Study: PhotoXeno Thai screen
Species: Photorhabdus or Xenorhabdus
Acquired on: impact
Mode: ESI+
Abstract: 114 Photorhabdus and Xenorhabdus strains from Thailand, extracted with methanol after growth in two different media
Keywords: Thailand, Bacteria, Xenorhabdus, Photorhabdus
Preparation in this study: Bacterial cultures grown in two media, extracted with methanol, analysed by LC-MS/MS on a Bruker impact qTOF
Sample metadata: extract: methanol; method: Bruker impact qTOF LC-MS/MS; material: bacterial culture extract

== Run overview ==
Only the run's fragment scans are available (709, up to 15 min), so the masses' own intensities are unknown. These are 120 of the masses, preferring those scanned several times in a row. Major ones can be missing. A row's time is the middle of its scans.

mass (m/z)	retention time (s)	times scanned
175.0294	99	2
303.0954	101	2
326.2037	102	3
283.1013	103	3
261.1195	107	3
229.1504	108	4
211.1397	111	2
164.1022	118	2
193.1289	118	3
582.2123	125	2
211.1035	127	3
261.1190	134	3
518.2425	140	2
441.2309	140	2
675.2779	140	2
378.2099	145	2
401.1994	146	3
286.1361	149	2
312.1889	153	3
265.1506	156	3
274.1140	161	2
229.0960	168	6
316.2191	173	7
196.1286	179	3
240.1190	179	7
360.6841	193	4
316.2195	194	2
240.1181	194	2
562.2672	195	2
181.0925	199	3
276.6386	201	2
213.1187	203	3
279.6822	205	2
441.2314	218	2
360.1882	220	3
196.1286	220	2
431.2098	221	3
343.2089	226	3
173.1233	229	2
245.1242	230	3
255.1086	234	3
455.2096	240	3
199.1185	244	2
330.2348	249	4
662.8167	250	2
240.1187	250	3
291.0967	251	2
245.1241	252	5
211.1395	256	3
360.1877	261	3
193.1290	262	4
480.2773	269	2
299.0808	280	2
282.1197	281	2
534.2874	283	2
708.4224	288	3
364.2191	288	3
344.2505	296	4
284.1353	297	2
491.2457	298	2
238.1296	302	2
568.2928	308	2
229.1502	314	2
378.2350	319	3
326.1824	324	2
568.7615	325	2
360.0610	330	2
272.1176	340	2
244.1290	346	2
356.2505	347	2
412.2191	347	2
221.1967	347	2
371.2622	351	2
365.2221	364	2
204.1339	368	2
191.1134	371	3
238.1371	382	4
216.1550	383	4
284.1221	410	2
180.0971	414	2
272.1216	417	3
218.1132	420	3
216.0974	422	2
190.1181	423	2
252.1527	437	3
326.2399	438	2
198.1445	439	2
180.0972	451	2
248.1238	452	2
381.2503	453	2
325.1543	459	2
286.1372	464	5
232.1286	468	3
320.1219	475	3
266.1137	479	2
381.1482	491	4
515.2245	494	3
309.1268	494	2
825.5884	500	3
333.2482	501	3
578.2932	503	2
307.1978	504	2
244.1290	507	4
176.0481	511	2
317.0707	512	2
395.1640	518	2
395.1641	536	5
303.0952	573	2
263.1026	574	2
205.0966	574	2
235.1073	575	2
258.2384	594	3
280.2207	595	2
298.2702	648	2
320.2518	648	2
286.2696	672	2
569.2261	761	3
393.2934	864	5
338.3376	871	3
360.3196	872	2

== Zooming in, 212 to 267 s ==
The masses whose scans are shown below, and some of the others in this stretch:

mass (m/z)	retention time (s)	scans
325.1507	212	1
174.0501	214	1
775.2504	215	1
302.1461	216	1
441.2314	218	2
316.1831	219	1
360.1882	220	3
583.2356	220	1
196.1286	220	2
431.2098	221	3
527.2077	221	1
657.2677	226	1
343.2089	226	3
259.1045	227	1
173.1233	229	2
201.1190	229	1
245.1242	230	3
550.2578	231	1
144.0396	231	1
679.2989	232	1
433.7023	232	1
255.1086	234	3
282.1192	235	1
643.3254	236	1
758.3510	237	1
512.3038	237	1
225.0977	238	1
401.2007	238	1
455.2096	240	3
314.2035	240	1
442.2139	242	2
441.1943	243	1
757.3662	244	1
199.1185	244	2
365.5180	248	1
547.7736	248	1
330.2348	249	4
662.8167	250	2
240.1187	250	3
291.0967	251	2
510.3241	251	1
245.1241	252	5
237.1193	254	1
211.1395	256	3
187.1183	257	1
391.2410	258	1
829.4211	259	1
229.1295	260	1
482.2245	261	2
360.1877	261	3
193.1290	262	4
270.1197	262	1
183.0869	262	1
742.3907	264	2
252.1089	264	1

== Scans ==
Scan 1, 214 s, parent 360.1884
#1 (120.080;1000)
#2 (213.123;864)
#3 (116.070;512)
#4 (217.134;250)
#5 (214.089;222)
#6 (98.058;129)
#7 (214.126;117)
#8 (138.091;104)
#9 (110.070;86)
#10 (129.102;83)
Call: [M+H]+ of C19H25N3O4; probably Phe-Pro-Pro, NC(Cc1ccccc1)C(=O)N1CCCC1C(=O)N1CCCC1C(=O)O or a near isomer.
Peaks: 98.058 C5H8NO+; 110.070 C5H8N3+; 116.070 C5H10NO2+; 129.102 C6H13N2O+; 138.091 C8H12NO+; 213.123 C10H17N2O3+; 217.134 C13H17N2O+

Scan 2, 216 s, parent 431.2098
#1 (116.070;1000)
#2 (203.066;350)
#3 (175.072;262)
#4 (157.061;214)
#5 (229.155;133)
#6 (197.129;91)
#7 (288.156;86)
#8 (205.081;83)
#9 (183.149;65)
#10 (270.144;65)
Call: C18H31N4O8+; most likely C18H30N4O8 as [M+H]+. No structure assigned. A better scan would help confirm this.
Peaks: 116.070 C5H10NO2+; 157.061 C6H9N2O3+; 175.072 C6H11N2O4+; 183.149 C10H19N2O+; 197.129 C10H17N2O2+; 203.066 C7H11N2O5+; 205.081 C7H13N2O5+; 270.144 C12H20N3O4+

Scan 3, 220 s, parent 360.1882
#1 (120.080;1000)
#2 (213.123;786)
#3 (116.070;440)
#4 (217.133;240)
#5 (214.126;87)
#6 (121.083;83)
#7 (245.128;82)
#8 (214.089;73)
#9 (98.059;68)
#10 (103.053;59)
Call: [M+H]+ of C19H25N3O4; probably Phe-Pro-Pro, NC(Cc1ccccc1)C(=O)N1CCCC1C(=O)N1CCCC1C(=O)O or a near isomer.
Peaks: 98.059 C5H8NO+; 103.053 C8H7+; 116.070 C5H10NO2+; 213.123 C10H17N2O3+; 217.133 C13H17N2O+; 245.128 C14H17N2O2+

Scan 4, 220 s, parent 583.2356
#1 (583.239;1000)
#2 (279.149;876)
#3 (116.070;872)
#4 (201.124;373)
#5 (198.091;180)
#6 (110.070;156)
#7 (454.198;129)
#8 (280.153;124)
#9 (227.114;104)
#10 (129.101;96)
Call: Ion formula probably C24H40N4NaO9S+. Another ion of the same compound would help confirm this.
Peaks: 110.070 C5H8N3+; 116.070 C5H10NO2+; 129.101 C6H13N2O+; 583.239 C24H40N4NaO9S+ (precursor)

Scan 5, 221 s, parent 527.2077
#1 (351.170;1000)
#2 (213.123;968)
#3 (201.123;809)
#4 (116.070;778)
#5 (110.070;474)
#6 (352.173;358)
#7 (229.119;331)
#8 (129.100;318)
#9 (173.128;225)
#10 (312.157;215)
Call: C19H36N4O11P+; most likely C19H35N4O11P as [M+H]+. No structure assigned. A better scan would help confirm this.
Peaks: 110.070 C5H8N3+; 116.070 C5H10NO2+; 129.100 C6H13N2O+; 173.128 C8H17N2O2+

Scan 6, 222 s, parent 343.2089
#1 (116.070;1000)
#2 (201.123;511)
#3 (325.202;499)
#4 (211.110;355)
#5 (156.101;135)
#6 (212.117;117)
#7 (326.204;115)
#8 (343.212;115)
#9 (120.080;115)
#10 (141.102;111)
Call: Fragments with one fitting formula: 116.070 C5H10NO2+. Formula candidates: C19H27N4O2+, score 0.25. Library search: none.

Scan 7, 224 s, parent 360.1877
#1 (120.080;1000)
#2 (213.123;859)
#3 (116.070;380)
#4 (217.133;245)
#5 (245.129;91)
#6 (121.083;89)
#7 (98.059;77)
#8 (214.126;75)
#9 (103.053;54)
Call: [M+H]+ of C19H25N3O4; probably Phe-Pro-Pro, NC(Cc1ccccc1)C(=O)N1CCCC1C(=O)N1CCCC1C(=O)O or a near isomer. Class: Polypeptides.
Peaks: 98.059 C5H8NO+; 103.053 C8H7+; 116.070 C5H10NO2+; 213.123 C10H17N2O3+; 217.133 C13H17N2O+; 245.129 C14H17N2O2+

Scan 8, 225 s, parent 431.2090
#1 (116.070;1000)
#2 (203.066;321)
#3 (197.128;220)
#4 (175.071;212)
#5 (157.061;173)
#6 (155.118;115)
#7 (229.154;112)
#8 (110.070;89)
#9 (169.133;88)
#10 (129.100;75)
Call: C18H31N4O8+; most likely C18H30N4O8 as [M+H]+. No structure assigned. A better scan would help confirm this.
Peaks: 110.070 C5H8N3+; 116.070 C5H10NO2+; 129.100 C6H13N2O+; 155.118 C8H15N2O+; 157.061 C6H9N2O3+; 169.133 C9H17N2O+; 175.071 C6H11N2O4+; 197.128 C10H17N2O2+; 203.066 C7H11N2O5+; 229.154 C11H21N2O3+

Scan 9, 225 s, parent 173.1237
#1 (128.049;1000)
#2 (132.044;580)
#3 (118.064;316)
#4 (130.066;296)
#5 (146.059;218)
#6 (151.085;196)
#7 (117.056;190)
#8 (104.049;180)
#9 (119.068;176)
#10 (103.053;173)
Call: No formula scored well. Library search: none.

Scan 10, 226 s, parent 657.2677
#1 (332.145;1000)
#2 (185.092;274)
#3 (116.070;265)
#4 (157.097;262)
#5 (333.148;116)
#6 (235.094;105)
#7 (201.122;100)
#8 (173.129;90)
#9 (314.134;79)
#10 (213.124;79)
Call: C27H41N6O13+; most likely C27H40N6O13 as [M+H]+. No structure assigned.
Peaks: 116.070 C5H10NO2+; 157.097 C7H13N2O2+; 173.129 C8H17N2O2+; 185.092 C8H13N2O3+; 201.122 C9H17N2O3+; 213.124 C10H17N2O3+
Candidates for C27H40N6O13 [M+H]+, with the chance of each: 22% CC(C)C(NC(=O)C(CC(=O)O)NC(=O)C1CCC(=O)N1)C(=O)N1CCCC1C(=O)NC(CO)C(=O)NC(CCC(=O)O)C(=O)O (in silico); 78% something else

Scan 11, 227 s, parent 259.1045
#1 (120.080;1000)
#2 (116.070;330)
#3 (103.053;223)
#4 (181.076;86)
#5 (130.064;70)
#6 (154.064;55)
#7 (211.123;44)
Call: The ion is C14H15N2O3+.
Peaks: 103.053 C8H7+; 116.070 C5H10NO2+; 130.064 C9H8N+; 154.064 C11H8N+; 181.076 C12H9N2+ loss of C2H6O3

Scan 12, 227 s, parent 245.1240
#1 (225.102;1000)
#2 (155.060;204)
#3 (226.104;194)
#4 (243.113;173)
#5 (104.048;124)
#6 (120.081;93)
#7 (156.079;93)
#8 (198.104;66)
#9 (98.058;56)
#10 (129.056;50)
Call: C14H17N2O2+; most likely C14H16N2O2 as [M+H]+. No structure assigned.

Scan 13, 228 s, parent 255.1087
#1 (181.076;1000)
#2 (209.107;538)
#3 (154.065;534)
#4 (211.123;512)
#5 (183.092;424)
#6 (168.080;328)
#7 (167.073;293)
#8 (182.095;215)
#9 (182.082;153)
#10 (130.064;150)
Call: C15H15N2O2+; most likely C15H14N2O2 as [M+H]+. No structure assigned.
Peaks: 130.064 C9H8N+; 154.065 C11H8N+; 168.080 C12H10N+ loss of C3H5NO2; 181.076 C12H9N2+ loss of C3H6O2; 182.095 C13H12N+ loss of C2H3NO2; 183.092 C12H11N2+ loss of C3H4O2; 209.107 C14H13N2+ loss of CH2O2; 211.123 C14H15N2+ loss of CO2

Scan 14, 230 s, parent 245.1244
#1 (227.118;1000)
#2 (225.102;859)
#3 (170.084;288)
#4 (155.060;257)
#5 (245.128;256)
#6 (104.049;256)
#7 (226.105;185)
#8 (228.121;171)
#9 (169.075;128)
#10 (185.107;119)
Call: Ion formula probably C14H17N2O2+.
Peaks: 104.049 C7H6N+; 155.060 C10H7N2+ loss of C4H10O2; 169.075 C11H9N2+ loss of C3H8O2; 185.107 C12H13N2+ loss of C2H4O2; 227.118 C14H15N2O+ loss of H2O; 245.128 C14H17N2O2+ (precursor)

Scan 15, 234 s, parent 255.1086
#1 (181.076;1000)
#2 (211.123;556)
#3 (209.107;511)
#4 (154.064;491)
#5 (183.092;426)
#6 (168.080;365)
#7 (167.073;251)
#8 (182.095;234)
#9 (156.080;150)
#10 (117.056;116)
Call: C15H15N2O2+; most likely C15H14N2O2 as [M+H]+. No structure assigned.
Peaks: 154.064 C11H8N+; 156.080 C11H10N+ loss of C4H5NO2; 168.080 C12H10N+ loss of C3H5NO2; 181.076 C12H9N2+ loss of C3H6O2; 182.095 C13H12N+ loss of C2H3NO2; 183.092 C12H11N2+ loss of C3H4O2; 209.107 C14H13N2+ loss of CH2O2; 211.123 C14H15N2+ loss of CO2

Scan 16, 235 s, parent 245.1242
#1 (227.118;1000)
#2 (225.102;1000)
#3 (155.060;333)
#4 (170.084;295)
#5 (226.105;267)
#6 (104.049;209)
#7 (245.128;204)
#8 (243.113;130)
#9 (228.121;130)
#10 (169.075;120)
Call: Ion formula probably C14H17N2O2+.
Peaks: 104.049 C7H6N+; 155.060 C10H7N2+ loss of C4H10O2; 169.075 C11H9N2+ loss of C3H8O2; 227.118 C14H15N2O+ loss of H2O; 245.128 C14H17N2O2+ (precursor)

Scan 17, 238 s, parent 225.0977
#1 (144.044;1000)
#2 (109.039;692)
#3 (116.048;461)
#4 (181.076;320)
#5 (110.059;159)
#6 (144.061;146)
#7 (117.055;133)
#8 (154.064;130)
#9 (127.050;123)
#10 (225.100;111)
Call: Formula candidates: C9H13N4O3+, score 0.09. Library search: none.

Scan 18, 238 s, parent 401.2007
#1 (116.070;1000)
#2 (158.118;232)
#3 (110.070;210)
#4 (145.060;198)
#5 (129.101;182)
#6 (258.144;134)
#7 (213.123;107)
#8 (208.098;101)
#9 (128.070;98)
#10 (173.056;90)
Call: C17H29N4O7+; most likely C17H28N4O7 as [M+H]+. No structure assigned.
Peaks: 110.070 C5H8N3+; 116.070 C5H10NO2+; 128.070 C6H10NO2+; 129.101 C6H13N2O+; 145.060 C5H9N2O3+; 158.118 C8H16NO2+; 173.056 C6H9N2O4+; 213.123 C10H17N2O3+; 258.144 C11H20N3O4+

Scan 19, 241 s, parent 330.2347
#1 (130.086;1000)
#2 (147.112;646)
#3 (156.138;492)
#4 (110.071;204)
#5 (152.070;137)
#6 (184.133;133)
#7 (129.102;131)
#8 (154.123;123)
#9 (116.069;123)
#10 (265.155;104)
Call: Ion formula probably C16H32N3O4+.
Peaks: 110.071 C5H8N3+; 116.069 C5H10NO2+; 129.102 C6H13N2O+; 130.086 C6H12NO2+; 147.112 C6H15N2O2+; 152.070 C8H10NO2+; 154.123 C9H16NO+; 156.138 C9H18NO+; 184.133 C10H18NO2+

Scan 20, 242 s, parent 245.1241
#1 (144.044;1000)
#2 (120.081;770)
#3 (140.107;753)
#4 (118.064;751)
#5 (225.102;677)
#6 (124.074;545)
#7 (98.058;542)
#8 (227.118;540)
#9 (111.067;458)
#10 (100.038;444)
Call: Formula candidates: C14H17N2O2+, score 0.21. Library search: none.

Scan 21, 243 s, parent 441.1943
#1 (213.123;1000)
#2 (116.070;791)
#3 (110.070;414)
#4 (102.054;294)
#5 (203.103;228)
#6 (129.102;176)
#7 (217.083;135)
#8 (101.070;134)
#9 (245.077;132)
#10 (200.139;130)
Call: Fragments with one fitting formula: 116.070 C5H10NO2+, 102.054 C4H8NO2+, 101.070 C4H9N2O+. No formula scored well. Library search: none.

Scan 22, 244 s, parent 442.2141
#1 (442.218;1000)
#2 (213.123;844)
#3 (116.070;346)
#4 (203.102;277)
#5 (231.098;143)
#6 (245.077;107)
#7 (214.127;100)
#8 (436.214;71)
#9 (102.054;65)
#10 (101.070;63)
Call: Fragments with one fitting formula: 116.070 C5H10NO2+, 102.054 C4H8NO2+, 101.070 C4H9N2O+. Formula candidates: C24H32N3O3S+, score 0.17. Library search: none.

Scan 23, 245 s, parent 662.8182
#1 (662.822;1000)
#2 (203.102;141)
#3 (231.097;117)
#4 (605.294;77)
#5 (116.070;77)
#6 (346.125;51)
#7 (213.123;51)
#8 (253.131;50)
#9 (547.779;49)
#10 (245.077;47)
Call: Fragments with one fitting formula: 116.070 C5H10NO2+. No formula scored well. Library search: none.

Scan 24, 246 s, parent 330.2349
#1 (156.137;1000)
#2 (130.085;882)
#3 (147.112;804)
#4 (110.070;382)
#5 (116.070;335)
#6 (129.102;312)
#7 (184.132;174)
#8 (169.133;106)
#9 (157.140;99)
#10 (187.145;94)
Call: Ion formula probably C16H32N3O4+.
Peaks: 110.070 C5H8N3+; 116.070 C5H10NO2+; 129.102 C6H13N2O+; 130.085 C6H12NO2+; 147.112 C6H15N2O2+; 156.137 C9H18NO+; 169.133 C9H17N2O+; 184.132 C10H18NO2+; 187.145 C9H19N2O2+

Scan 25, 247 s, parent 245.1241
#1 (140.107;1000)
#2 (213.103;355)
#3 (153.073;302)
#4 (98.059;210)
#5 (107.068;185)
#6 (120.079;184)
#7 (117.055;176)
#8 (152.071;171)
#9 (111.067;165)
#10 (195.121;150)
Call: Ion formula probably C14H17N2O2+. A better scan would help confirm this.
Peaks: 98.059 C5H8NO+; 140.107 C8H14NO+; 152.071 C8H10NO2+ loss of C6H7N; 213.103 C13H13N2O+ loss of CH4O

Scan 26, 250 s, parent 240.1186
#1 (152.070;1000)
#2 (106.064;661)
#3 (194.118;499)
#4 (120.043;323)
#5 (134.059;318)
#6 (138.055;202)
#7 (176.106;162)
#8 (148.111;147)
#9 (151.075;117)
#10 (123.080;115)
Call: C12H18NO4+; most likely C12H17NO4 as [M+H]+. No structure assigned.
Peaks: 106.064 C7H8N+; 120.043 C7H6NO+; 123.080 C8H11O+; 134.059 C8H8NO+; 138.055 C7H8NO2+; 148.111 C10H14N+ loss of C2H4O4; 151.075 C9H11O2+ loss of C3H7NO2; 152.070 C8H10NO2+ loss of C4H8O2; 176.106 C11H14NO+ loss of CH2O2 + H2O; 194.118 C11H16NO2+ loss of CH2O2
Candidates for C12H17NO4 [M+H]+, with the chance of each: 15% CC1=C(C(=O)O)C(C(C)C)C(C(=O)O)=C(C)N1; 10% CCCC1C(C(=O)O)=C(C)NC(C)=C1C(=O)O; 75% something else

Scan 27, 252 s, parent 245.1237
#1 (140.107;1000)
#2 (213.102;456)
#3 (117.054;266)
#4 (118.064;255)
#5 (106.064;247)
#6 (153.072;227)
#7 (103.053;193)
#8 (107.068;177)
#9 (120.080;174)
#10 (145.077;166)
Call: Ion formula probably C14H17N2O2+. A better scan would help confirm this.
Peaks: 103.053 C8H7+; 106.064 C7H8N+; 118.064 C8H8N+; 140.107 C8H14NO+; 145.077 C9H9N2+; 213.102 C13H13N2O+ loss of CH4O

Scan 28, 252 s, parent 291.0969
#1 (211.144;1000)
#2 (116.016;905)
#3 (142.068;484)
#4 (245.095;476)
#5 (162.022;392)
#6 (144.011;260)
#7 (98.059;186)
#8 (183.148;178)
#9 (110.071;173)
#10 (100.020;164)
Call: Formula candidates: C11H19N2O5S+, score 0.14. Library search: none.

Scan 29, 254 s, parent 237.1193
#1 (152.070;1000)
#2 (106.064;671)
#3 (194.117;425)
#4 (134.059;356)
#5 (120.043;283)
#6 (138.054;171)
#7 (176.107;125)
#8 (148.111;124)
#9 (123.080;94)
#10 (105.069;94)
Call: Formula candidates: C12H17N2O3+, score 0.13. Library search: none.

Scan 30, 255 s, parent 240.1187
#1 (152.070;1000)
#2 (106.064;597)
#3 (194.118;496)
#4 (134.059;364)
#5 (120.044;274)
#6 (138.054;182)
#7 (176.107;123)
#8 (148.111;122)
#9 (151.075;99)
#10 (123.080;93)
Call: C12H18NO4+; most likely C12H17NO4 as [M+H]+. No structure assigned. A better scan would help confirm this.
Peaks: 106.064 C7H8N+; 120.044 C7H6NO+; 123.080 C8H11O+; 134.059 C8H8NO+; 138.054 C7H8NO2+; 148.111 C10H14N+ loss of C2H4O4; 151.075 C9H11O2+ loss of C3H7NO2; 152.070 C8H10NO2+ loss of C4H8O2; 176.107 C11H14NO+ loss of CH2O2 + H2O; 194.118 C11H16NO2+ loss of CH2O2
Candidates for C12H17NO4 [M+H]+, with the chance of each: 13% CC1=C(C(=O)O)C(C(C)C)C(C(=O)O)=C(C)N1; 8% CCCC1C(C(=O)O)=C(C)NC(C)=C1C(=O)O; 79% something else

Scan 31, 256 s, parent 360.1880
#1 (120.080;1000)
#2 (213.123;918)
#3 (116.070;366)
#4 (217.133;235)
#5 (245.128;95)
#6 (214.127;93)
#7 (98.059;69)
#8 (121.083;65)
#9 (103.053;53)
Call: [M+H]+ of C19H25N3O4; probably Phe-Pro-Pro, NC(Cc1ccccc1)C(=O)N1CCCC1C(=O)N1CCCC1C(=O)O or a near isomer.
Peaks: 98.059 C5H8NO+; 103.053 C8H7+; 116.070 C5H10NO2+; 213.123 C10H17N2O3+; 217.133 C13H17N2O+; 245.128 C14H17N2O2+

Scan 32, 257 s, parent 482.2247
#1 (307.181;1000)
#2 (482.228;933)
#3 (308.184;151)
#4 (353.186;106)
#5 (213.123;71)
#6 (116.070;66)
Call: Losses from the precursor: C5H7NO3 to 353.186. Fragments with one fitting formula: 116.070 C5H10NO2+. No formula scored well. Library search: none.

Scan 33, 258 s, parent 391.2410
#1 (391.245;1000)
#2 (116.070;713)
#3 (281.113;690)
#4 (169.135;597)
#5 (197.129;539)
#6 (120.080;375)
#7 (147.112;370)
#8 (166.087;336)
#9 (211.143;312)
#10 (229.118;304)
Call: Fragments with one fitting formula: 169.135 C9H17N2O+, 116.070 C5H10NO2+. No formula scored well. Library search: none.

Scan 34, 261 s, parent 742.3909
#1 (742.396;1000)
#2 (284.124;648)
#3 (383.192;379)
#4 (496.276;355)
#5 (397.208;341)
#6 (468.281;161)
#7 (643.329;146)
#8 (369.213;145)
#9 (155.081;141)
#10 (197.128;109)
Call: [M+H]+ of C33H55N7O12; a weak lead is CCC(C)C(NC(=O)C(CCC(=O)O)NC(=O)CNC(=O)C1CCCN1C(=O)C(N)C(C)C)C(=O)NC(C(=O)NC(CCC(=O)O)C(=O)O)C(C)C or something close to it.
Peaks: 155.081 C7H11N2O2+; 197.128 C10H17N2O2+; 643.329 C28H47N6O11+ loss of C5H9NO; 742.396 C33H56N7O12+ (precursor)

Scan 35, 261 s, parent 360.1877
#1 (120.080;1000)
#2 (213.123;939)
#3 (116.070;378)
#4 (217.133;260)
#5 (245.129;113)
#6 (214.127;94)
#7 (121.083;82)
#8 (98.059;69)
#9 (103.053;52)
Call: [M+H]+ of C19H25N3O4; probably Phe-Pro-Pro, NC(Cc1ccccc1)C(=O)N1CCCC1C(=O)N1CCCC1C(=O)O or a near isomer. Class: Polypeptides.
Peaks: 98.059 C5H8NO+; 103.053 C8H7+; 116.070 C5H10NO2+; 213.123 C10H17N2O3+; 217.133 C13H17N2O+; 245.129 C14H17N2O2+

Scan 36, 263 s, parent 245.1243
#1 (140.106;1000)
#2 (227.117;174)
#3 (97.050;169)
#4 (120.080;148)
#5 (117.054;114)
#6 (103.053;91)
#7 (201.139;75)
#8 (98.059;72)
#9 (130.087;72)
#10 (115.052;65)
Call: C14H17N2O2+; most likely C14H16N2O2 as [M+H]+. No structure assigned.
Peaks: 98.059 C5H8NO+; 103.053 C8H7+; 115.052 C9H7+; 130.087 C6H12NO2+; 140.106 C8H14NO+; 201.139 C13H17N2+ loss of CO2; 227.117 C14H15N2O+ loss of H2O

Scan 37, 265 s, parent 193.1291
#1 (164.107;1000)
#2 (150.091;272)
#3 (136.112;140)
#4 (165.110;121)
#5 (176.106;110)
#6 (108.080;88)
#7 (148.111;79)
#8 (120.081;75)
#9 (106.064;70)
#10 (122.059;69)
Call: No formula scored well. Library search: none.

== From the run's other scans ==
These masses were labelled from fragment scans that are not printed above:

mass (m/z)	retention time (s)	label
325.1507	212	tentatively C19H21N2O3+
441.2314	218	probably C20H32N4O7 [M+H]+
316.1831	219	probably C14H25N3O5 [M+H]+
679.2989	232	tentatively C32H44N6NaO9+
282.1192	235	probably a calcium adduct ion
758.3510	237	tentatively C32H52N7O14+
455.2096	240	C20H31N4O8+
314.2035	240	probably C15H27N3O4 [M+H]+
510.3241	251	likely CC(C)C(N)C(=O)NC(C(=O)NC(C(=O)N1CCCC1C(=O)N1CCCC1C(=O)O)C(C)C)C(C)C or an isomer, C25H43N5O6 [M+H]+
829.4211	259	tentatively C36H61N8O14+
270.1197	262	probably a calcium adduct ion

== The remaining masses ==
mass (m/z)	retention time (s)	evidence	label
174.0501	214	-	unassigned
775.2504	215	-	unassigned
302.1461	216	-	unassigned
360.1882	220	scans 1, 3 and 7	likely Phe-Pro-Pro or an isomer, C19H25N3O4 [M+H]+
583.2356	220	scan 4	tentatively C24H40N4NaO9S+
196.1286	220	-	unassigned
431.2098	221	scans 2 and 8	probably C18H30N4O8 [M+H]+
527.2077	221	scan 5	probably C19H35N4O11P [M+H]+
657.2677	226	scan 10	probably C27H40N6O13 [M+H]+
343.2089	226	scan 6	unassigned
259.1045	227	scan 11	C14H15N2O3+
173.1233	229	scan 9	unassigned
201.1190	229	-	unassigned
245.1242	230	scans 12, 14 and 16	probably C14H16N2O2 [M+H]+
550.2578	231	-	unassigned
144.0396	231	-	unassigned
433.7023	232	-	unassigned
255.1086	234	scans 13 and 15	probably C15H14N2O2 [M+H]+
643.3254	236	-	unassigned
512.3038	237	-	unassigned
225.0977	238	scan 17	unassigned
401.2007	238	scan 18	probably C17H28N4O7 [M+H]+
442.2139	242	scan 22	unassigned
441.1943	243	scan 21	unassigned
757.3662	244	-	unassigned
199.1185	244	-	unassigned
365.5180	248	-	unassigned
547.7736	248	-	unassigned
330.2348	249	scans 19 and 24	tentatively C16H32N3O4+
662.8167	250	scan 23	unassigned
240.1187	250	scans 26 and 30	probably C12H17NO4 [M+H]+
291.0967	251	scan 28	unassigned
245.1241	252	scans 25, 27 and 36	probably C14H16N2O2 [M+H]+
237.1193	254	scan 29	unassigned
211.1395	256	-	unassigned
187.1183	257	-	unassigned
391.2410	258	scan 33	unassigned
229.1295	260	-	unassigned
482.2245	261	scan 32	unassigned
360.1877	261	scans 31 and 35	likely Phe-Pro-Pro or an isomer, C19H25N3O4 [M+H]+
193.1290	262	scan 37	unassigned
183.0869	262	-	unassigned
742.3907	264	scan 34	tentatively CCC(C)C(NC(=O)C(CCC(=O)O)NC(=O)CNC(=O)C1CCCN1C(=O)C(N)C(C)C)C(=O)NC(C(=O)NC(CCC(=O)O)C(=O)O)C(C)C or an isomer, C33H55N7O12 [M+H]+
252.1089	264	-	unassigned